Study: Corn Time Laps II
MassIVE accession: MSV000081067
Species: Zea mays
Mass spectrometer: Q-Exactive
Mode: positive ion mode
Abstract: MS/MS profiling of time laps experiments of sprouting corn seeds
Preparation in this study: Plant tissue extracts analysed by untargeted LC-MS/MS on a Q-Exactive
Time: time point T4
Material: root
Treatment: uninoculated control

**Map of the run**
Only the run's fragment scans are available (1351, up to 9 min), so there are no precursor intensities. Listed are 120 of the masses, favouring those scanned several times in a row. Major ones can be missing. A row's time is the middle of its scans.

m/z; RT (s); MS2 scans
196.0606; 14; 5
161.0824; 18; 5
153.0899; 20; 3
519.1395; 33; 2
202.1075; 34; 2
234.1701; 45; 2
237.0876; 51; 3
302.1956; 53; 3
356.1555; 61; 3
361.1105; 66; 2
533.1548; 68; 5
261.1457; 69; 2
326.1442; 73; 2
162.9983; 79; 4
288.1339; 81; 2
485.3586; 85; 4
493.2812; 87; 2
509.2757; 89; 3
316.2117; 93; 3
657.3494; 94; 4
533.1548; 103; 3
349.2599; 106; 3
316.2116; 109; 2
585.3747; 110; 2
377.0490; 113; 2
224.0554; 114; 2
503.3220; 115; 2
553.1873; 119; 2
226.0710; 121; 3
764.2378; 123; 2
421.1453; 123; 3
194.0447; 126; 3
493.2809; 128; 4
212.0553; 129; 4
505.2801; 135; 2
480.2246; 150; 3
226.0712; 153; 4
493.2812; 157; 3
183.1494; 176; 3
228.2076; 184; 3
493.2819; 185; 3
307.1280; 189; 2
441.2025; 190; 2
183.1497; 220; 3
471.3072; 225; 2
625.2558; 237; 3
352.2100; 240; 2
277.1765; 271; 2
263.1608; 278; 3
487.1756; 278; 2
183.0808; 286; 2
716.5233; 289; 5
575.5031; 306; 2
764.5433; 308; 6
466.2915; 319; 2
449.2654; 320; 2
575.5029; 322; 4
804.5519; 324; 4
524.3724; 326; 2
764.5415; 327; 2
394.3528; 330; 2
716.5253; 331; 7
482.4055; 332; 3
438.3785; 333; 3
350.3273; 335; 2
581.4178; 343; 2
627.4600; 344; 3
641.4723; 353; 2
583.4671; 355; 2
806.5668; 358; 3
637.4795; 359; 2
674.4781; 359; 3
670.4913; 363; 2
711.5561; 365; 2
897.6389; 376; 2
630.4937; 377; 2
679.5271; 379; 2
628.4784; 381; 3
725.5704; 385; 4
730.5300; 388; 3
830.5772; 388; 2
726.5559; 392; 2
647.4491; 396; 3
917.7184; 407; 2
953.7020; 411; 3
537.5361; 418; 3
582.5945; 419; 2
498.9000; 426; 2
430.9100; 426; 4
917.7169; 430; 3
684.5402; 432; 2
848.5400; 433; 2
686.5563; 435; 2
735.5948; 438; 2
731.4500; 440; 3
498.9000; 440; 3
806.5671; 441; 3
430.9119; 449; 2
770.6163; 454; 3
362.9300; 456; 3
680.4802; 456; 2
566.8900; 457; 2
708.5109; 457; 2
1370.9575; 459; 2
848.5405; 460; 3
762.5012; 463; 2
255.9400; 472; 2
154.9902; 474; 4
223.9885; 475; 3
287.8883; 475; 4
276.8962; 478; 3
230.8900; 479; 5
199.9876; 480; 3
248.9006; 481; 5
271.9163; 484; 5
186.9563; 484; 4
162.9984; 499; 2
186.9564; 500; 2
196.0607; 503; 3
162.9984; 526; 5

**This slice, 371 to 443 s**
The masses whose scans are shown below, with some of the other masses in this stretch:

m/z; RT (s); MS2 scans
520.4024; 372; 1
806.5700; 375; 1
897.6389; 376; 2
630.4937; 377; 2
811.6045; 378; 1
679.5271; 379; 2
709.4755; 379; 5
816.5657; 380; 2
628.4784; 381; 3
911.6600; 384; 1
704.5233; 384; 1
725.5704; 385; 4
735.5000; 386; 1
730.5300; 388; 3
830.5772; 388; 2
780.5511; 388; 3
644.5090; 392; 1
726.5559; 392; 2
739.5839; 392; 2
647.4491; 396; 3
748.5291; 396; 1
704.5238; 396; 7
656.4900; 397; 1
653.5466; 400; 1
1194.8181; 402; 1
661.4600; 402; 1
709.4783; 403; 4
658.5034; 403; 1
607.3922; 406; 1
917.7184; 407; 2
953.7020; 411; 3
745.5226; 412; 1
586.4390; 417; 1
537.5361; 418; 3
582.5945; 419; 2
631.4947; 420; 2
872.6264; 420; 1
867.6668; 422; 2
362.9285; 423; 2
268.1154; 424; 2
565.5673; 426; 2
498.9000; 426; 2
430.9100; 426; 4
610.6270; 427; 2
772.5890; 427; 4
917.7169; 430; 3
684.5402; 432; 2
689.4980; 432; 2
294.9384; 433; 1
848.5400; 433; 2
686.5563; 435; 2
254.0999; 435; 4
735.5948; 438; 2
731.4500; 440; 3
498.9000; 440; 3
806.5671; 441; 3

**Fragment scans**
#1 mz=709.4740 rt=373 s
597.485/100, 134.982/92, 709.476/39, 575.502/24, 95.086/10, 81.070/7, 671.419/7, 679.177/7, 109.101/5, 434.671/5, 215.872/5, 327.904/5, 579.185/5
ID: C38H71NaO8P+; most likely C38H71O8P as [M+Na]+. No structure assigned. (p = 0.97). Class: Glycerophospholipids.
Peak formulas, by exact mass: 709.476 = C38H71NaO8P+ precursor; 134.982 = CH5NaO4P+; 109.101 = C8H13+; 95.086 = C7H11+; 81.070 = C6H9+

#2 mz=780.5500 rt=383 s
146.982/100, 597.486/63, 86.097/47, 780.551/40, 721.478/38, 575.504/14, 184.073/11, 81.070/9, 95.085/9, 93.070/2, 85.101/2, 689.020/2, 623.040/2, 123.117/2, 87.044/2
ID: C42H80NNaO8P+; most likely C42H80NO8P as [M+Na]+. No structure assigned. (p = 0.99).
Peak formulas, by exact mass: 780.551 = C42H80NNaO8P+ precursor; 721.478 = C39H71NaO8P+ (loss of C3H9N); 146.982 = C2H5NaO4P+; 95.085 = C7H11+; 86.097 = C5H12N+; 81.070 = C6H9+

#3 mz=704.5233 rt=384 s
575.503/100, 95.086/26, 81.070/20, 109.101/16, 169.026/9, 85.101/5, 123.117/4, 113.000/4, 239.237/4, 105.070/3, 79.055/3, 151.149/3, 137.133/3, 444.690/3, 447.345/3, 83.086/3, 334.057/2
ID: Composition C38H75NO8P+; not identified further. (p = 1.00). Class: Glycerophospholipids.
Peak formulas, by exact mass: 575.503 = C37H67O4+; 169.026 = C4H10O5P+; 123.117 = C9H15+; 109.101 = C8H13+; 95.086 = C7H11+; 85.101 = C6H13+; 81.070 = C6H9+

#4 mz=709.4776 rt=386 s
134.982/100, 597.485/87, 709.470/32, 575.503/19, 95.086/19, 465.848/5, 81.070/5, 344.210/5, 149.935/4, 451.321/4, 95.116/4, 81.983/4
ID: C38H71NaO8P+; most likely C38H71O8P as [M+Na]+. No structure assigned. (p = 0.97). Class: Glycerophospholipids.
Peak formulas, by exact mass: 709.470 = C38H71NaO8P+ precursor; 134.982 = CH5NaO4P+; 95.086 = C7H11+; 81.070 = C6H9+

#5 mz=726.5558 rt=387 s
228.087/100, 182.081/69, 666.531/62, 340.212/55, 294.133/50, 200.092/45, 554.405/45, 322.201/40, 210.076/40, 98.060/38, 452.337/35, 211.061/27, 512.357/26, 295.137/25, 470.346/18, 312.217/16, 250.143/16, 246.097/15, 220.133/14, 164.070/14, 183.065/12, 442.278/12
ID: Not annotated.

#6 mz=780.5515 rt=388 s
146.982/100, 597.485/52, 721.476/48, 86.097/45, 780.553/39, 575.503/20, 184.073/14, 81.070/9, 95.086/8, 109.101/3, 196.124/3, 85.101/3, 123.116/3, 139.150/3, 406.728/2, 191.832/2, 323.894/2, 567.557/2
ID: C42H80NNaO8P+; most likely C42H80NO8P as [M+Na]+. No structure assigned. (p = 0.99). Class: Glycerophospholipids.
Peak formulas, by exact mass: 780.553 = C42H80NNaO8P+ precursor; 721.476 = C39H71NaO8P+ (loss of C3H9N); 146.982 = C2H5NaO4P+; 95.086 = C7H11+; 86.097 = C5H12N+; 81.070 = C6H9+

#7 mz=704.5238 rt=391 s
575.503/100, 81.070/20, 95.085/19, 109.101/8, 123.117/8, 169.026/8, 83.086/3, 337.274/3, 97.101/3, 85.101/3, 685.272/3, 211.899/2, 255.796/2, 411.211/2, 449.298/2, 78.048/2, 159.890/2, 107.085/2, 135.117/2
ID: Composition C38H75NO8P+; not identified further. (p = 1.00). Class: Glycerophospholipids.
Peak formulas, by exact mass: 575.503 = C37H67O4+; 169.026 = C4H10O5P+; 123.117 = C9H15+; 109.101 = C8H13+; 95.085 = C7H11+; 81.070 = C6H9+

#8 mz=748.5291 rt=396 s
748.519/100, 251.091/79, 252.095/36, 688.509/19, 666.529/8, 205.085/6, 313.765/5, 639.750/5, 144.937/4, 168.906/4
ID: Mass differences fit C2H4O2 to 688.509. Ranked ion formulas (unconfirmed): C43H75NO7P+ 0.65. The first would be C43H74NO7P as [M+H]+. Assuming C43H75NO7P+: assigned product ions: 688.509 C41H71NO5P+, 205.085 C12H13O3+.

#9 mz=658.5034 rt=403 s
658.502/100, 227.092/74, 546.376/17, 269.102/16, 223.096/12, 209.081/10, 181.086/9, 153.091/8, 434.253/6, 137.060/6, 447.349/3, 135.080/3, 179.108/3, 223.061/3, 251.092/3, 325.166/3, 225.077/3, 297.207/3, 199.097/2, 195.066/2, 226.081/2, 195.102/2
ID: Ranked ion formulas (unconfirmed): C40H68NO6+ 0.79. Assuming C40H68NO6+: peaks explained: 546.376 C32H52NO6+, 447.349 C28H47O4+, 434.253 C24H36NO6+, 269.102 C13H17O6+, 251.092 C13H15O5+, 227.092 C11H15O5+, 223.096 C12H15O4+, 223.061 C11H11O5+, 209.081 C11H13O4+, 181.086 C10H13O3+, 153.091 C9H13O2+, 137.060 C8H9O2+, 135.080 C9H11O+.

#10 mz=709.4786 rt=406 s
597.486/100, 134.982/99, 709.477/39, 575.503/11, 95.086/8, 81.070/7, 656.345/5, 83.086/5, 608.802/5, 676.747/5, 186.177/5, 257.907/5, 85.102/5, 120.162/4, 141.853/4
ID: C38H71NaO8P+; most likely C38H71O8P as [M+Na]+. No structure assigned. (p = 0.97). Class: Glycerophospholipids.
Peak formulas, by exact mass: 709.477 = C38H71NaO8P+ precursor; 134.982 = CH5NaO4P+; 95.086 = C7H11+; 85.102 = C6H13+; 83.086 = C6H11+; 81.070 = C6H9+

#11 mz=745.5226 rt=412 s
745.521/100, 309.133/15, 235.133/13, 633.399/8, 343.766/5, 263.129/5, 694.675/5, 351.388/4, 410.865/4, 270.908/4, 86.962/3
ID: Ranked ion formulas (unconfirmed): C37H78O12P+ 0.24.

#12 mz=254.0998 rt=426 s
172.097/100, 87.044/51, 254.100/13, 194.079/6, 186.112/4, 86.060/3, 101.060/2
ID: [M+Na]+ of C10H17NO5; best candidate, uncertain: 2-[acetyl(2-acetyloxyethyl)amino]ethyl acetate, CC(=O)OCCN(CCOC(C)=O)C(C)=O. (p = 0.65). Class: Carboxylic acids and derivatives.
Chance of each structure for C10H17NO5 [M+Na]+: 2-[acetyl(2-acetyloxyethyl)amino]ethyl acetate, CC(=O)OCCN(CCOC(C)=O)C(C)=O 0.65; something else 0.35
Peak formulas, by exact mass: 254.100 = C10H17NNaO5+ precursor; 194.079 = C8H13NNaO3+ (loss of C2H4O2); 172.097 = C8H14NO3+ (loss of C2H3NaO2); 87.044 = C4H7O2+ (loss of C6H10NNaO3)

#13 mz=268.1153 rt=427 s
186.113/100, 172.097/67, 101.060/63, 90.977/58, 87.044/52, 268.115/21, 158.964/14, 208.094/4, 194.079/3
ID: C11H19NNaO5+; most likely C11H19NO5 as [M+Na]+. No structure assigned. (p = 0.83). Class: Carboxylic acids and derivatives. This ion alone may not settle the call.
Peak formulas, by exact mass: 268.115 = C11H19NNaO5+ precursor; 208.094 = C9H15NNaO3+ (loss of C2H4O2); 186.113 = C9H16NO3+ (loss of C2H3NaO2); 172.097 = C8H14NO3+ (loss of C3H5NaO2); 101.060 = C5H9O2+ (loss of C6H10NNaO3); 87.044 = C4H7O2+ (loss of C7H12NNaO3)

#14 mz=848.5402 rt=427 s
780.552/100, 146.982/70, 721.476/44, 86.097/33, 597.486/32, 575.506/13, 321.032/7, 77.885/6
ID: Tentative composition C45H80NNaO10P+. This ion alone may not settle the call. (p = 0.58).
Peak formulas, by exact mass: 721.476 = C39H71NaO8P+ (loss of C6H9NO2); 146.982 = C2H5NaO4P+; 86.097 = C5H12N+

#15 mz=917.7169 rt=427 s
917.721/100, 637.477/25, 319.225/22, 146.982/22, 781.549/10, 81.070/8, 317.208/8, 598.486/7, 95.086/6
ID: Tentative composition C57H98NaO7+.

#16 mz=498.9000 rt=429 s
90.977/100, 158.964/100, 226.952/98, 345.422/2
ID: Reads as salt cluster ion. (p = 0.96)

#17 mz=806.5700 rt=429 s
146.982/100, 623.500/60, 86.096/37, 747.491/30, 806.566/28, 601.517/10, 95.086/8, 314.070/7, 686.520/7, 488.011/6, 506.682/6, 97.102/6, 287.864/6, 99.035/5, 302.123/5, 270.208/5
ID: Tentative composition C44H82NNaO8P+. (p = 0.63). Class: Glycerophospholipids.
Peak formulas, by exact mass: 806.566 = C44H82NNaO8P+ precursor; 747.491 = C41H73NaO8P+ (loss of C3H9N); 270.208 = C15H28NO3+; 146.982 = C2H5NaO4P+; 97.102 = C7H13+; 95.086 = C7H11+; 86.096 = C5H12N+

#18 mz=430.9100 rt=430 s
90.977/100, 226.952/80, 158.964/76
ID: Reads as salt cluster ion. (p = 0.80)

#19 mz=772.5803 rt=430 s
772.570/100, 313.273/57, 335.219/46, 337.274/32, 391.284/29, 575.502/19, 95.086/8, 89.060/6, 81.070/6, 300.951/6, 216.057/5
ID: Low-mass fragments fit 95.086 C7H11+, 89.060 C4H9O2+, 81.070 C6H9+.

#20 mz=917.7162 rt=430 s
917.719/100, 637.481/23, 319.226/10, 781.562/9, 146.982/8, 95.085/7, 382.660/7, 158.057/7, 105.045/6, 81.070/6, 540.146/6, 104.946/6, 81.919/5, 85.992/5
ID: Tentative composition C57H98NaO7+. A better scan would help confirm this.

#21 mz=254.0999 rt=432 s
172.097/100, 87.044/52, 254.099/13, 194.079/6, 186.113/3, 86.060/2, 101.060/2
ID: [M+Na]+ of C10H17NO5; best candidate, uncertain: 2-[acetyl(2-acetyloxyethyl)amino]ethyl acetate, CC(=O)OCCN(CCOC(C)=O)C(C)=O. (p = 0.65). Class: Carboxylic acids and derivatives.
Chance of each structure for C10H17NO5 [M+Na]+: 2-[acetyl(2-acetyloxyethyl)amino]ethyl acetate, CC(=O)OCCN(CCOC(C)=O)C(C)=O 0.65; something else 0.35
Peak formulas, by exact mass: 254.099 = C10H17NNaO5+ precursor; 194.079 = C8H13NNaO3+ (loss of C2H4O2); 172.097 = C8H14NO3+ (loss of C2H3NaO2); 87.044 = C4H7O2+ (loss of C6H10NNaO3)

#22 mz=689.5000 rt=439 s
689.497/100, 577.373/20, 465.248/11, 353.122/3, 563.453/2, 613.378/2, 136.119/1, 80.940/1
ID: Ranked ion formulas (unconfirmed): C41H69O8+ 0.76. The first would be C41H68O8 as [M+H]+. Assuming C41H69O8+: assigned ions: 577.373 C33H53O8+, 563.453 C31H63O8+, 465.248 C25H37O8+, 353.122 C17H21O8+.

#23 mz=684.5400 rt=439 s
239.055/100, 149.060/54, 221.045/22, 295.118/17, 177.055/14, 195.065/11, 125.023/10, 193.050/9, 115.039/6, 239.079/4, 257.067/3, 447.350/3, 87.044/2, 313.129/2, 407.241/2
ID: Low-mass fragments fit 125.023 C6H5O3+, 115.039 C5H7O3+.

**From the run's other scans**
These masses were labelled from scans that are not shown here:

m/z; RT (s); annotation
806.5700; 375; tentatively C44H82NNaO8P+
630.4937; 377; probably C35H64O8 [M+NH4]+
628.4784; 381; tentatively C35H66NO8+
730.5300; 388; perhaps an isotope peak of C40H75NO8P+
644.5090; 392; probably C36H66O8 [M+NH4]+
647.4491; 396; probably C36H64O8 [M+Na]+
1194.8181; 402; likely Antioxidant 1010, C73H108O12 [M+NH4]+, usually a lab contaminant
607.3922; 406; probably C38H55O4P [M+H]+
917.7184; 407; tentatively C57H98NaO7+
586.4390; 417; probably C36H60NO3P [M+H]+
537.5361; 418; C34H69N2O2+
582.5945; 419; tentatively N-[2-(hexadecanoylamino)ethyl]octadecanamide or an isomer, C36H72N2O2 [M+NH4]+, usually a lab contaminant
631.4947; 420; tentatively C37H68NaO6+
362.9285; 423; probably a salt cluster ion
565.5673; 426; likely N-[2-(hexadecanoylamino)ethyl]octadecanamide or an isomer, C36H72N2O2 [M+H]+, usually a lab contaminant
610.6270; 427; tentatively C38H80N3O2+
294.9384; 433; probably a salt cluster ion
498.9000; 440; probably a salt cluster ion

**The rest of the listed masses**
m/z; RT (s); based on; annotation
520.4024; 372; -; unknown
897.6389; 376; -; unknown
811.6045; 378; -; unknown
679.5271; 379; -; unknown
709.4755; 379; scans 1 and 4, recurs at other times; probably C38H71O8P [M+Na]+ (perhaps background, or a peak's tail)
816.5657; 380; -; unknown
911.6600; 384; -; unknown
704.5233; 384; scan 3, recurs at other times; C38H75NO8P+ (perhaps background, or a peak's tail)
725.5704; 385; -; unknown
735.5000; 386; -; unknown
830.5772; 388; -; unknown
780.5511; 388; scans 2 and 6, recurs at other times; probably C42H80NO8P [M+Na]+ (perhaps background, or a peak's tail)
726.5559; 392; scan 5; unknown
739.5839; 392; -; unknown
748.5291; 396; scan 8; unknown
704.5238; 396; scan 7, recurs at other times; C38H75NO8P+ (perhaps background, or a peak's tail)
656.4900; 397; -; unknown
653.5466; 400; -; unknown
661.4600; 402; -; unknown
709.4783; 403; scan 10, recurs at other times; probably C38H71O8P [M+Na]+ (perhaps background, or a peak's tail)
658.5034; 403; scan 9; unknown
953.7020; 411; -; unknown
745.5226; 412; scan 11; unknown
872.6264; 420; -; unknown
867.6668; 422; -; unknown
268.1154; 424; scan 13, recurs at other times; probably C11H19NO5 [M+Na]+ (perhaps background, or a peak's tail)
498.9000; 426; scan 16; probably a salt cluster ion
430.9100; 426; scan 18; probably a salt cluster ion
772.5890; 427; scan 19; unknown
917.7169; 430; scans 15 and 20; tentatively C57H98NaO7+
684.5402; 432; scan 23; unknown
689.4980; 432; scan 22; unknown
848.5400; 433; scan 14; tentatively C45H80NNaO10P+
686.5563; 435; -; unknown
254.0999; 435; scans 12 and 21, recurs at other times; tentatively 2-[acetyl(2-acetyloxyethyl)amino]ethyl acetate, C10H17NO5 [M+Na]+, usually a lab contaminant (perhaps background, or a peak's tail)
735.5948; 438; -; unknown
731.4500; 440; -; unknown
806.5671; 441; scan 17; tentatively C44H82NNaO8P+